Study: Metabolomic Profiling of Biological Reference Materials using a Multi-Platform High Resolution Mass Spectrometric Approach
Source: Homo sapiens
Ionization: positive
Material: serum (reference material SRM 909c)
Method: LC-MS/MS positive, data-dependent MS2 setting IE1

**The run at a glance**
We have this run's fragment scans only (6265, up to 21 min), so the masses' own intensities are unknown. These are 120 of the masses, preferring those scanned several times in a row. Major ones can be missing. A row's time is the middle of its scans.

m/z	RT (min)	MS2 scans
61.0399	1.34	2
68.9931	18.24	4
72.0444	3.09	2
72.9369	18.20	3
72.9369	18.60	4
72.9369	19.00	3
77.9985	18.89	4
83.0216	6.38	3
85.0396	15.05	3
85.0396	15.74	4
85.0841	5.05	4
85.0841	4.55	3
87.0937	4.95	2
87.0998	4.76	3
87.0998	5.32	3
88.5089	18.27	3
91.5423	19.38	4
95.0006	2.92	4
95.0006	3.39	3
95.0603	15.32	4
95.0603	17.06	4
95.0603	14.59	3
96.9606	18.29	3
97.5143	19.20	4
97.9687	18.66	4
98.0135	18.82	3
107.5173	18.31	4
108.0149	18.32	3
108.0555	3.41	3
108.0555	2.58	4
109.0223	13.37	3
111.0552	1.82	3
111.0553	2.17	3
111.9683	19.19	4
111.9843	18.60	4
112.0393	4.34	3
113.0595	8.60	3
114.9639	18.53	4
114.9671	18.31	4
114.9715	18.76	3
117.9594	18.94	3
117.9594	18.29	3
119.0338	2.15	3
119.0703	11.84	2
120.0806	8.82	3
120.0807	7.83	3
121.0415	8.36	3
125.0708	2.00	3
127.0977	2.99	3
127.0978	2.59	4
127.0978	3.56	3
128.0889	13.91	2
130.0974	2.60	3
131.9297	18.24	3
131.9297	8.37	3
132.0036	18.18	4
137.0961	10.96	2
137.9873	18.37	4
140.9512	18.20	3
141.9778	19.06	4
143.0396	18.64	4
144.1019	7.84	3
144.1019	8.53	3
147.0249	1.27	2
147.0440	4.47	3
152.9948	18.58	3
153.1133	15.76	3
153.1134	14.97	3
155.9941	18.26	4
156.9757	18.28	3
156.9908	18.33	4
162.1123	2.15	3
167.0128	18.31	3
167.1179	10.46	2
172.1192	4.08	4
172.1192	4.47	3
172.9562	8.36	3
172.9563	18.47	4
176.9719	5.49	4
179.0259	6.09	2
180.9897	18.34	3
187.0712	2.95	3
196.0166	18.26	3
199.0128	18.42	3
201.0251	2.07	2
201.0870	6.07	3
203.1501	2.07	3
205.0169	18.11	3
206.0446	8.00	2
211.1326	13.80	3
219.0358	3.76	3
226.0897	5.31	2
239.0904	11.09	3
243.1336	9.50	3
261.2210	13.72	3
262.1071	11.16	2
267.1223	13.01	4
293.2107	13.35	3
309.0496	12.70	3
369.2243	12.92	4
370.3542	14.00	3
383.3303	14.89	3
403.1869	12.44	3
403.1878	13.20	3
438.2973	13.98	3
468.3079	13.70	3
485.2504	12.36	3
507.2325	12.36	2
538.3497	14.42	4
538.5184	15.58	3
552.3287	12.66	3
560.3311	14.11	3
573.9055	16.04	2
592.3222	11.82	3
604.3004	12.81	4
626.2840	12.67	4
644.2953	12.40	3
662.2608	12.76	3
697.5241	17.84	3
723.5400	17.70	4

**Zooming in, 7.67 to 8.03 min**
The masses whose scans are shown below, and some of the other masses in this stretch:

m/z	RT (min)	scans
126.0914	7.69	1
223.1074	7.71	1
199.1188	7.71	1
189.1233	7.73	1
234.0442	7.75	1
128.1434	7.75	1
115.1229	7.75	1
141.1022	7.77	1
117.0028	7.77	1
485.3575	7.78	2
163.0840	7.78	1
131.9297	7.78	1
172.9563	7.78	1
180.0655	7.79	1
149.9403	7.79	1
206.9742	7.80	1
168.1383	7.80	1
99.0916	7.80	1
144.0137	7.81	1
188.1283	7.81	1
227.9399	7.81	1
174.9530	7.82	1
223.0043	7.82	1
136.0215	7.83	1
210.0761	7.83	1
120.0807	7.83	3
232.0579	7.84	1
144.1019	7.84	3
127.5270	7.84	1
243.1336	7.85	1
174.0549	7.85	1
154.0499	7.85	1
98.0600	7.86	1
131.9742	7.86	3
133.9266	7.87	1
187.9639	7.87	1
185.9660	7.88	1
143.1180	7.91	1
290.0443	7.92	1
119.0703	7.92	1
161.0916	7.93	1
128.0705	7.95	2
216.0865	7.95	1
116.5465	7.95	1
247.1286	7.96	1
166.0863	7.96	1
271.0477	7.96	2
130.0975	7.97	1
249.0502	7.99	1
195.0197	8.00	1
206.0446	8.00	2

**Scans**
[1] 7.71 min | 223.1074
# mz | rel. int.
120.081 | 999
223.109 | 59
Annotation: Likely formula C11H14N2O3 ([M+H]+, ion C11H15N2O3+). Confidence 0.92.
Chance of each structure for C11H14N2O3 [M+H]+:
  Glycyl-phenylalanine, NCC(=O)NC(Cc1ccccc1)C(=O)O (36%)
  none of these (64%)
Peak formulas, by exact mass:
  m/z 120.081 C8H10N+ (loss of C3H5NO3)
  m/z 223.109 C11H15N2O3+ (precursor)

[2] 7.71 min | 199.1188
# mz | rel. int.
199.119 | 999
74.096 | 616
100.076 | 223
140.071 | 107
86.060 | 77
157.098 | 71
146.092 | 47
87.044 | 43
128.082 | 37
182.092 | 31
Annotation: Likely formula C8H14N4O2 ([M+H]+, ion C8H15N4O2+). Confidence 0.71.
Peak formulas, by exact mass:
  m/z 74.096 C4H12N+ (loss of C4H3N3O2)
  m/z 86.060 C4H8NO+ (loss of C4H7N3O)
  m/z 87.044 C4H7O2+ (loss of C4H8N4)
  m/z 100.076 C5H10NO+ (loss of C3H5N3O)
  m/z 128.082 C5H10N3O+ (loss of C3H5NO)
  m/z 140.071 C7H10NO2+ (loss of CH5N3)
  m/z 146.092 C5H12N3O2+ (loss of C3H3N)
  m/z 157.098 C7H13N2O2+ (loss of CH2N2)
  m/z 182.092 C8H12N3O2+ (loss of NH3)
  m/z 199.119 C8H15N4O2+ (precursor)

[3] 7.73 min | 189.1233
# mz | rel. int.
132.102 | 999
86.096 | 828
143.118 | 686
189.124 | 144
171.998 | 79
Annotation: Likely formula C8H16N2O3 ([M+H]+, ion C8H17N2O3+). Confidence 0.97.
Chance of each structure for C8H16N2O3 [M+H]+:
  Gly-Ile, CCC(C)C(NC(=O)CN)C(=O)O (15%)
  Gly-Leu, CC(C)CC(NC(=O)CN)C(=O)O (12%)
  none of these (73%)
Peak formulas, by exact mass:
  m/z 86.096 C5H12N+ (loss of C3H5NO3)
  m/z 132.102 C6H14NO2+ (loss of C2H3NO)
  m/z 143.118 C7H15N2O+ (loss of CH2O2)
  m/z 189.124 C8H17N2O3+ (precursor)

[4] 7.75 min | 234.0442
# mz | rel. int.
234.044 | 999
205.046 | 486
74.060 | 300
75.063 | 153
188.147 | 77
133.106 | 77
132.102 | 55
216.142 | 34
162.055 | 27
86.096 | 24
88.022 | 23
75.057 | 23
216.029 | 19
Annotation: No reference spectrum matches. No confident formula. Small ions: 74.060 C3H8NO+.

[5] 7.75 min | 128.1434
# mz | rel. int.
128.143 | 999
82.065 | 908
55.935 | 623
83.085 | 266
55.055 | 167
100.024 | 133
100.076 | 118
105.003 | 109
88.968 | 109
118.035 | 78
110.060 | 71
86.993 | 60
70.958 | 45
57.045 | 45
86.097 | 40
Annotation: The ion is C8H18N+.

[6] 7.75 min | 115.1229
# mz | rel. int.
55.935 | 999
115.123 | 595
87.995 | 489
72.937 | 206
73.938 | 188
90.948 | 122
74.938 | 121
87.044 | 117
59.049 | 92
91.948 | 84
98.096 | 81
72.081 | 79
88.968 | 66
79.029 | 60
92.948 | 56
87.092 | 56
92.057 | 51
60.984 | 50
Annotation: Likely formula C6H14N2 ([M+H]+, ion C6H15N2+). Some main peaks are unassigned, so the spectrum may be mixed.

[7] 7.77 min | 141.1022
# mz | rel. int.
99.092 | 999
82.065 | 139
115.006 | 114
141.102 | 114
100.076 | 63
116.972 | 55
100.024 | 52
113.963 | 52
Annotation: Tentatively N-(4-cyanobutyl)acetamide, CC(=O)NCCCCC#N (C7H12N2O, [M+H]+). Confidence 0.67.
Chance of each structure for C7H12N2O [M+H]+:
  N-(4-cyanobutyl)acetamide, CC(=O)NCCCCC#N (67%)
  none of these (33%)
Peak formulas, by exact mass:
  m/z 82.065 C5H8N+ (loss of C2H5NO)
  m/z 99.092 C5H11N2+ (loss of C2H2O)
  m/z 100.076 C5H10NO+ (loss of C2H3N)
  m/z 141.102 C7H13N2O+ (precursor)

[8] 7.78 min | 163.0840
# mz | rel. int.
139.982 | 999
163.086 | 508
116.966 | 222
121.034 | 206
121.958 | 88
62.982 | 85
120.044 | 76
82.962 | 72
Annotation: Appears at about the same time as scan 7, and together they fit one molecule, C7H12N2O, as [M+H]+ there and [M+Na]+ here. Without that clue: Likely inorganic or metal-containing ion. This scan alone may not settle the call. Confidence 0.78.

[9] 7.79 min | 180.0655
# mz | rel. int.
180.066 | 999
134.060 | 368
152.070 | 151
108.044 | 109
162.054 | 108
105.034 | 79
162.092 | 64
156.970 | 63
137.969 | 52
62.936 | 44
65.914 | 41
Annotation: Likely formula C9H9NO3 ([M+H]+, ion C9H10NO3+). Confidence 0.98.
Chance of each structure for C9H9NO3 [M+H]+:
  Adrenochrome, CN1CC(O)C2=CC(=O)C(=O)C=C21 (35%)
  O=C(O)CCC(=O)c1cccnc1 (4%)
  6-cyclopropyl-4-oxo-1H-pyridine-2-carboxylic acid, O=C(O)c1cc(=O)cc(C2CC2)[nH]1 (3%)
  8-hydroxy-1,2,3,4-tetrahydroquinoline-5,6-dione, O=C1C=C(O)C2=C(CCCN2)C1=O (3%)
  none of these (55%)
Peak formulas, by exact mass:
  m/z 105.034 C7H5O+ (loss of C2H5NO2)
  m/z 108.044 C6H6NO+ (loss of C3H4O2)
  m/z 134.060 C8H8NO+ (loss of CH2O2)
  m/z 152.070 C8H10NO2+ (loss of CO)
  m/z 162.054 C9H8NO2+ (loss of H2O)
  m/z 180.066 C9H10NO3+ (precursor)

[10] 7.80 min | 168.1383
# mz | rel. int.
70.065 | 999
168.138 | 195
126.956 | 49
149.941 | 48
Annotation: Best ion formula, uncertain: C10H18NO+. Another ion of the same compound would help confirm this. Confidence 0.87.
Peak formulas, by exact mass:
  m/z 70.065 C4H8N+ (loss of C6H10O)
  m/z 168.138 C10H18NO+ (precursor)

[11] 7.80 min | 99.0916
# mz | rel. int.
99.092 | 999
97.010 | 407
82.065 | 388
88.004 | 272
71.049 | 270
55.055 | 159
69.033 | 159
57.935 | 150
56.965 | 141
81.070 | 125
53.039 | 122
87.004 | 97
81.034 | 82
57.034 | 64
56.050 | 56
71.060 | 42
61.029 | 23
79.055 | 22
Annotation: The ion is C5H11N2+. Possibly formed in the source.

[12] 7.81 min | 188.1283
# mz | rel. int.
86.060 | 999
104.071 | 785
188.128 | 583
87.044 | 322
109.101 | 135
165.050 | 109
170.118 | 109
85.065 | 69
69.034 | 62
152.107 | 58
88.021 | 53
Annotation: Likely formula C9H17NO3 ([M+H]+, ion C9H18NO3+). Confidence 0.95.
Peak formulas, by exact mass:
  m/z 69.034 C4H5O+ (loss of C5H13NO2)
  m/z 85.065 C5H9O+ (loss of C4H9NO2)
  m/z 86.060 C4H8NO+ (loss of C5H10O2)
  m/z 87.044 C4H7O2+ (loss of C5H11NO)
  m/z 104.071 C4H10NO2+ (loss of C5H8O)
  m/z 109.101 C8H13+ (loss of CH5NO3)
  m/z 152.107 C9H14NO+ (loss of 2 H2O)
  m/z 170.118 C9H16NO2+ (loss of H2O)
  m/z 188.128 C9H18NO3+ (precursor)

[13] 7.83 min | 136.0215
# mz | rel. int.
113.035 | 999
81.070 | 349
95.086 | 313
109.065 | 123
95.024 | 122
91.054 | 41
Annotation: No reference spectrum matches. No confident formula.

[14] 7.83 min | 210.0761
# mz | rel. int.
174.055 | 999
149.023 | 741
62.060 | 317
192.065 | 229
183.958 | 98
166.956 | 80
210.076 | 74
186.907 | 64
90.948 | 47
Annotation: Likely formula C10H11NO4 ([M+H]+, ion C10H12NO4+). Confidence 1.00.
Chance of each structure for C10H11NO4 [M+H]+:
  2-(2-aminoethoxycarbonyl)benzoic acid, NCCOC(=O)c1ccccc1C(=O)O (24%)
  2-(2-hydroxyethylcarbamoyl)benzoic acid, O=C(O)c1ccccc1C(=O)NCCO (20%)
  none of these (56%)
Peak formulas, by exact mass:
  m/z 62.060 C2H8NO+ (loss of C8H4O3)
  m/z 149.023 C8H5O3+ (loss of C2H7NO)
  m/z 174.055 C10H8NO2+ (loss of 2 H2O)
  m/z 192.065 C10H10NO3+ (loss of H2O)
  m/z 210.076 C10H12NO4+ (precursor)

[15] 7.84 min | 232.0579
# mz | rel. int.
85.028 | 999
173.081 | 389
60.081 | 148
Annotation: Elutes with scan 14, and the two masses fit one molecule, C10H11NO4, as [M+H]+ there and [M+Na]+ here. So this ion is probably C10H11NNaO4+.
Peak formulas, by exact mass:
  m/z 85.028 C4H5O2+ (loss of C6H6NNaO2)

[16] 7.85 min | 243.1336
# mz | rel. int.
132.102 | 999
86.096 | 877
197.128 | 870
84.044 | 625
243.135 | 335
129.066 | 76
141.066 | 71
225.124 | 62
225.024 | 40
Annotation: Likely formula C11H18N2O4 ([M+H]+, ion C11H19N2O4+). Confidence 0.82.
Chance of each structure for C11H18N2O4 [M+H]+:
  3-(5-butan-2-yl-3,6-dioxopiperazin-2-yl)propanoic acid, CCC(C)C1NC(=O)C(CCC(=O)O)NC1=O (4%)
  PyroglutamylIsoleucine, CCC(C)C(NC(=O)C1CCC(=O)N1)C(=O)O (4%)
  Pyroglutamylleucine, CC(C)CC(NC(=O)C1CCC(=O)N1)C(=O)O (4%)
  none of these (88%)
Peak formulas, by exact mass:
  m/z 84.044 C4H6NO+ (loss of C7H13NO3)
  m/z 86.096 C5H12N+ (loss of C6H7NO4)
  m/z 129.066 C5H9N2O2+ (loss of C6H10O2)
  m/z 132.102 C6H14NO2+ (loss of C5H5NO2)
  m/z 141.066 C6H9N2O2+ (loss of C5H10O2)
  m/z 197.128 C10H17N2O2+ (loss of CH2O2)
  m/z 225.124 C11H17N2O3+ (loss of H2O)
  m/z 243.135 C11H19N2O4+ (precursor)

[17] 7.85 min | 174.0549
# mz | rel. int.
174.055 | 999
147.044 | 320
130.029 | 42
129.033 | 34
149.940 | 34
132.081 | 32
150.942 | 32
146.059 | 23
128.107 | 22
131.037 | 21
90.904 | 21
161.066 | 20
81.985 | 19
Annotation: The ion is C10H8NO2+. Confidence 1.00.
Chance of each structure for C10H9NO3 [M+H-H2O]+:
  2-(2-hydroxyethyl)isoindole-1,3-dione, O=C1c2ccccc2C(=O)N1CCO (10%)
  none of these (90%)
Peak formulas, by exact mass:
  m/z 129.033 C9H5O+ (loss of CH3NO)
  m/z 146.059 C9H8NO+ (loss of CO)
  m/z 147.044 C9H7O2+ (loss of HCN)
  m/z 174.055 C10H8NO2+ (precursor)

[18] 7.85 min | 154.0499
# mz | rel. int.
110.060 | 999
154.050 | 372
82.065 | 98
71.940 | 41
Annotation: The ion is C7H8NO3+. Confidence 1.00.
Peak formulas, by exact mass:
  m/z 82.065 C5H8N+ (loss of C2O3)
  m/z 110.060 C6H8NO+ (loss of CO2)
  m/z 154.050 C7H8NO3+ (precursor)

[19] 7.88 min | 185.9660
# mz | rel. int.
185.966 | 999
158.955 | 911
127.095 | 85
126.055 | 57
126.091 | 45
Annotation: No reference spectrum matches. No confident formula. Mass differences fit HCN to 158.955.

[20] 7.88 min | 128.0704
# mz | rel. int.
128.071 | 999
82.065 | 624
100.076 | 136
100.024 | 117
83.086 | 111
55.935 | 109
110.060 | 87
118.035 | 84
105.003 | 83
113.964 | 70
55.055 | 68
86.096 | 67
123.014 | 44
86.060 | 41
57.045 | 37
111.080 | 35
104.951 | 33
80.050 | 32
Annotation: The ion is C6H10NO2+. Confidence 0.99.
Peak formulas, by exact mass:
  m/z 55.055 C4H7+ (loss of C2H3NO2)
  m/z 80.050 C5H6N+ (loss of CH4O2)
  m/z 82.065 C5H8N+ (loss of CH2O2)
  m/z 86.060 C4H8NO+ (loss of C2H2O)
  m/z 100.076 C5H10NO+ (loss of CO)
  m/z 110.060 C6H8NO+ (loss of H2O)
  m/z 128.071 C6H10NO2+ (precursor)

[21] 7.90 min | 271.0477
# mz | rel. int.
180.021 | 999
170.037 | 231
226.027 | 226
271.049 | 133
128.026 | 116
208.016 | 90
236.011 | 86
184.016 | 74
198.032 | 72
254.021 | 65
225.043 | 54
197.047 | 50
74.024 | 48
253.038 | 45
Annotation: Likely formula C11H11ClN2O4 ([M+H]+, ion C11H12ClN2O4+). Confidence 0.79.
Chance of each structure for C11H11ClN2O4 [M+H]+:
  NC(CC(=O)c1ccc(Cl)cc1NC=O)C(=O)O (in silico) (17%)
  NC(CC1(O)C(=O)Nc2cccc(Cl)c21)C(=O)O (4%)
  none of these (79%)
Peak formulas, by exact mass:
  m/z 74.024 C2H4NO2+ (loss of C9H8ClNO2)
  m/z 128.026 C6H7ClN+ (loss of C5H5NO4)
  m/z 170.037 C8H9ClNO+ (loss of C3H3NO3)
  m/z 180.021 C9H7ClNO+ (loss of C2H5NO3)
  m/z 184.016 C8H7ClNO2+ (loss of C3H5NO2)
  m/z 197.047 C9H10ClN2O+ (loss of C2H2O3)
  m/z 198.032 C9H9ClNO2+ (loss of C2H3NO2)
  m/z 208.016 C10H7ClNO2+ (loss of CH5NO2)
  m/z 225.043 C10H10ClN2O2+ (loss of CH2O2)
  m/z 226.027 C10H9ClNO3+ (loss of CH3NO)
  m/z 236.011 C11H7ClNO3+ (loss of H2O + NH3)
  m/z 254.021 C11H9ClNO4+ (loss of NH3)
  m/z 271.049 C11H12ClN2O4+ (precursor)

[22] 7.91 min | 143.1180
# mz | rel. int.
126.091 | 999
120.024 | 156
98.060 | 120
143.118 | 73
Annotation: The ion is C7H15N2O+. Confidence 1.00.
Chance of each structure for C7H14N2O [M+H]+:
  N-(3-aminopropyl)-2-methylprop-2-enamide, C=C(C)C(=O)NCCCN (8%)
  N-(3-aminopropyl)cyclopropanecarboxamide, NCCCNC(=O)C1CC1 (6%)
  none of these (86%)
Peak formulas, by exact mass:
  m/z 98.060 C5H8NO+ (loss of C2H7N)
  m/z 126.091 C7H12NO+ (loss of NH3)
  m/z 143.118 C7H15N2O+ (precursor)

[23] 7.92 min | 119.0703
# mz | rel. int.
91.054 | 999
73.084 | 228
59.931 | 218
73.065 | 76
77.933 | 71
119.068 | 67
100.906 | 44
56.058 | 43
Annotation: Best ion formula, uncertain: C5H11O3+. Another ion of the same compound would help confirm this. Some main peaks are unassigned, so the spectrum may be mixed.

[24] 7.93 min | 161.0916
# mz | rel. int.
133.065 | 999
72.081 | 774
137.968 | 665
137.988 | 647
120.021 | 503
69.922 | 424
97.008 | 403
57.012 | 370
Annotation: Best ion formula, uncertain: C6H13N2O3+. This scan alone may not settle the call.

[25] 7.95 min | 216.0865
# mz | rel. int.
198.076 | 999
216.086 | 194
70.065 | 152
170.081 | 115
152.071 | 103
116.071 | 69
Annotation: Likely Succinyl-L-proline, O=C(O)CCC(=O)N1CCCC1C(=O)O (C9H13NO5, [M+H]+). Confidence 0.76. Class: Carboxylic acids and derivatives.
Chance of each structure for C9H13NO5 [M+H]+:
  Succinyl-L-proline, O=C(O)CCC(=O)N1CCCC1C(=O)O (76%)
  none of these (24%)
Peak formulas, by exact mass:
  m/z 70.065 C4H8N+ pyrrolinium (proline/pyrrolidine immonium)
  m/z 116.071 C5H10NO2+ from *N1CCCC1C(=O)O
  m/z 152.071 C8H10NO2+ (loss of CH2O2 + H2O)
  m/z 170.081 C8H12NO3+ (loss of CH2O2)
  m/z 198.076 C9H12NO4+ (loss of H2O)
  m/z 216.086 C9H14NO5+ (precursor)

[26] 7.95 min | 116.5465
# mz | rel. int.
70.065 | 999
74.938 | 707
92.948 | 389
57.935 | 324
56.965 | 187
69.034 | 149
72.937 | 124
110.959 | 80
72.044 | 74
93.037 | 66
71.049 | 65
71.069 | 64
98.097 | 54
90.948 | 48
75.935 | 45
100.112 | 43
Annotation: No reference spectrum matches. No confident formula.

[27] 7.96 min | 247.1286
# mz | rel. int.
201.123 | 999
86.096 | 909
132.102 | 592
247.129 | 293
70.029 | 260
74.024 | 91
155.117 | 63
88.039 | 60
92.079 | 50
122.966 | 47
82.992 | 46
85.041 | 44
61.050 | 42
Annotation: Likely formula C10H18N2O5 ([M+H]+, ion C10H19N2O5+). Confidence 0.99.
Chance of each structure for C10H18N2O5 [M+H]+:
  beta-Aspartylleucine, CC(C)CC(NC(=O)CC(N)C(=O)O)C(=O)O (43%)
  Asp-Ile, CCC(C)C(NC(=O)C(N)CC(=O)O)C(=O)O (3%)
  none of these (54%)
Peak formulas, by exact mass:
  m/z 70.029 C3H4NO+ (loss of C7H15NO4)
  m/z 74.024 C2H4NO2+ (loss of C8H15NO3)
  m/z 85.041 C3H5N2O+ (loss of C7H14O4)
  m/z 86.096 C5H12N+ (loss of C5H7NO5)
  m/z 88.039 C3H6NO2+ (loss of C7H13NO3)
  m/z 132.102 C6H14NO2+ (loss of C4H5NO3)
  m/z 155.117 C8H15N2O+ (loss of C2H4O4)
  m/z 201.123 C9H17N2O3+ (loss of CH2O2)
  m/z 247.129 C10H19N2O5+ (precursor)

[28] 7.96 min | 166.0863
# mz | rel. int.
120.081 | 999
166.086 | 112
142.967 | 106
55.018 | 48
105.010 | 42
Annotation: Likely Phenylalanine, NC(Cc1ccccc1)C(=O)O (C9H11NO2, [M+H]+). Confidence 0.89.
Chance of each structure for C9H11NO2 [M+H]+:
  Phenylalanine, NC(Cc1ccccc1)C(=O)O (89%)
  none of these (11%)
Peak formulas, by exact mass:
  m/z 55.018 C3H3O+ (loss of C6H9NO)
  m/z 120.081 C8H10N+ phenylalanine immonium
  m/z 166.086 C9H12NO2+ (precursor)

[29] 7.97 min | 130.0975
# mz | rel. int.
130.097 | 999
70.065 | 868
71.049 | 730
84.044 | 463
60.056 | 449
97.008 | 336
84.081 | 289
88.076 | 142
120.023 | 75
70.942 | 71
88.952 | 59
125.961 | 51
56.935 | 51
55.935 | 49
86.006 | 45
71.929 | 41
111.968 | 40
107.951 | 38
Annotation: The ion is C5H12N3O+. Confidence 0.98.
Chance of each structure for C5H11N3O [M+H]+:
  4-guanidinobutanal, N=C(N)NCCCC=O (24%)
  2-hydroxypyrrolidine-1-carboximidamide, N=C(N)N1CCCC1O (4%)
  none of these (72%)
Peak formulas, by exact mass:
  m/z 70.065 C4H8N+ (loss of CH4N2O)
  m/z 71.049 C4H7O+ (loss of CH5N3)
  m/z 84.044 C4H6NO+ (loss of CH6N2)
  m/z 88.076 C4H10NO+ (loss of CH2N2)
  m/z 130.097 C5H12N3O+ (precursor)

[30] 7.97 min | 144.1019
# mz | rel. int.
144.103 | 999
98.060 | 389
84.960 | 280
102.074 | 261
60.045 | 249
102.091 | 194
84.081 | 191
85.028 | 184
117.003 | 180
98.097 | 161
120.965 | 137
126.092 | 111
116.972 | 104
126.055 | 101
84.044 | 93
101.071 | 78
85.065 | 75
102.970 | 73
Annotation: The ion is C7H14NO2+. Confidence 0.98.
Peak formulas, by exact mass:
  m/z 60.045 C2H6NO+ (loss of C5H8O)
  m/z 84.044 C4H6NO+ (loss of C3H8O)
  m/z 84.081 C5H10N+ (loss of C2H4O2)
  m/z 85.028 C4H5O2+ (loss of C3H9N)
  m/z 85.065 C5H9O+ (loss of C2H5NO)
  m/z 98.060 C5H8NO+ (loss of C2H6O)
  m/z 98.097 C6H12N+ (loss of CH2O2)
  m/z 102.091 C5H12NO+ (loss of C2H2O)
  m/z 126.092 C7H12NO+ (loss of H2O)
  m/z 144.103 C7H14NO2+ (precursor)

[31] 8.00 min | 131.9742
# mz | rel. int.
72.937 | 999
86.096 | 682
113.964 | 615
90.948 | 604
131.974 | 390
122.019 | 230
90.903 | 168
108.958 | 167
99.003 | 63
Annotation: Likely iron adduct ion: FeC2H6NO2+. Confidence 0.97.

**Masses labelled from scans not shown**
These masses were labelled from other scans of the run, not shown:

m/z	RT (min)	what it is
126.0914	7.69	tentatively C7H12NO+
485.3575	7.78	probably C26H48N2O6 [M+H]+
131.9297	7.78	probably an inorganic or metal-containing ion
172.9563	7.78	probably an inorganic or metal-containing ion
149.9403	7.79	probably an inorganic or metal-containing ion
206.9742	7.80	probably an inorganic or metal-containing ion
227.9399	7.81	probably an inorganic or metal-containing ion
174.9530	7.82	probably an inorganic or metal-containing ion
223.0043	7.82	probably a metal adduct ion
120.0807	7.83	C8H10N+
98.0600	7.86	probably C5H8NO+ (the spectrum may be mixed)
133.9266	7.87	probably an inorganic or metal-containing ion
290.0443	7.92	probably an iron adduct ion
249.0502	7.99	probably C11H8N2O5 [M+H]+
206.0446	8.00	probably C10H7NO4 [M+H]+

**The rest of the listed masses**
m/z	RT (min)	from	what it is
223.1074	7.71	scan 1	probably C11H14N2O3 [M+H]+
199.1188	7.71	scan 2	probably C8H14N4O2 [M+H]+
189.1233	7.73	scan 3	probably C8H16N2O3 [M+H]+
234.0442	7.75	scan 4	unlabelled
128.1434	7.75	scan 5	probably C8H18N+
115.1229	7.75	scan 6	probably C6H14N2 [M+H]+ (the spectrum may be mixed)
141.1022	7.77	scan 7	tentatively N-(4-cyanobutyl)acetamide, C7H12N2O [M+H]+
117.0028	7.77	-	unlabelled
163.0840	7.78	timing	probably [M+Na]+ of the molecule that gives 141.1022 (tentatively N-(4-cyanobutyl)acetamide)
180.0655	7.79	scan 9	probably C9H9NO3 [M+H]+
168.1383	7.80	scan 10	tentatively C10H18NO+
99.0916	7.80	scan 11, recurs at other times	probably C5H11N2+ (perhaps background, or a peak's tail)
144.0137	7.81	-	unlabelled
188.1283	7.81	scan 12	probably C9H17NO3 [M+H]+
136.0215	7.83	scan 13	unlabelled
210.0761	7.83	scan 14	probably C10H11NO4 [M+H]+
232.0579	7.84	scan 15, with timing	probably [M+Na]+ of the molecule that gives 210.0761 (C10H11NO4)
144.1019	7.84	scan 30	C7H14NO2+
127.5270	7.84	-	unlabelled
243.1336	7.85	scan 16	probably C11H18N2O4 [M+H]+
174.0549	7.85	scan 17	C10H8NO2+
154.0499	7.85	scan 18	C7H8NO3+
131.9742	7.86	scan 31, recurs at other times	probably an iron adduct ion (perhaps background, or a peak's tail)
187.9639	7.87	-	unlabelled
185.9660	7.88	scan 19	unlabelled
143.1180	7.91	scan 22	C7H15N2O+
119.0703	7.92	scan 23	tentatively C5H11O3+ (the spectrum may be mixed)
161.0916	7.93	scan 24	tentatively C6H13N2O3+
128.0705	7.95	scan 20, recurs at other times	C6H10NO2+ (perhaps background, or a peak's tail)
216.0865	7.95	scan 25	likely Succinyl-L-proline, C9H13NO5 [M+H]+
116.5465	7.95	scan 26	unlabelled
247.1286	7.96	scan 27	probably C10H18N2O5 [M+H]+
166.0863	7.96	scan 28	likely Phenylalanine, C9H11NO2 [M+H]+
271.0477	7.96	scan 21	probably C11H11ClN2O4 [M+H]+
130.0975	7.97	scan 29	C5H12N3O+
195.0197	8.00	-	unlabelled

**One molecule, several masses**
- At 7.77 min, 2 masses probably come from one molecule, tentatively N-(4-cyanobutyl)acetamide (C7H12N2O): 141.1022 [M+H]+ and 163.0840 [M+Na]+.
- At 7.83 min, 2 masses probably come from one molecule, C10H11NO4: 210.0761 [M+H]+ and 232.0579 [M+Na]+.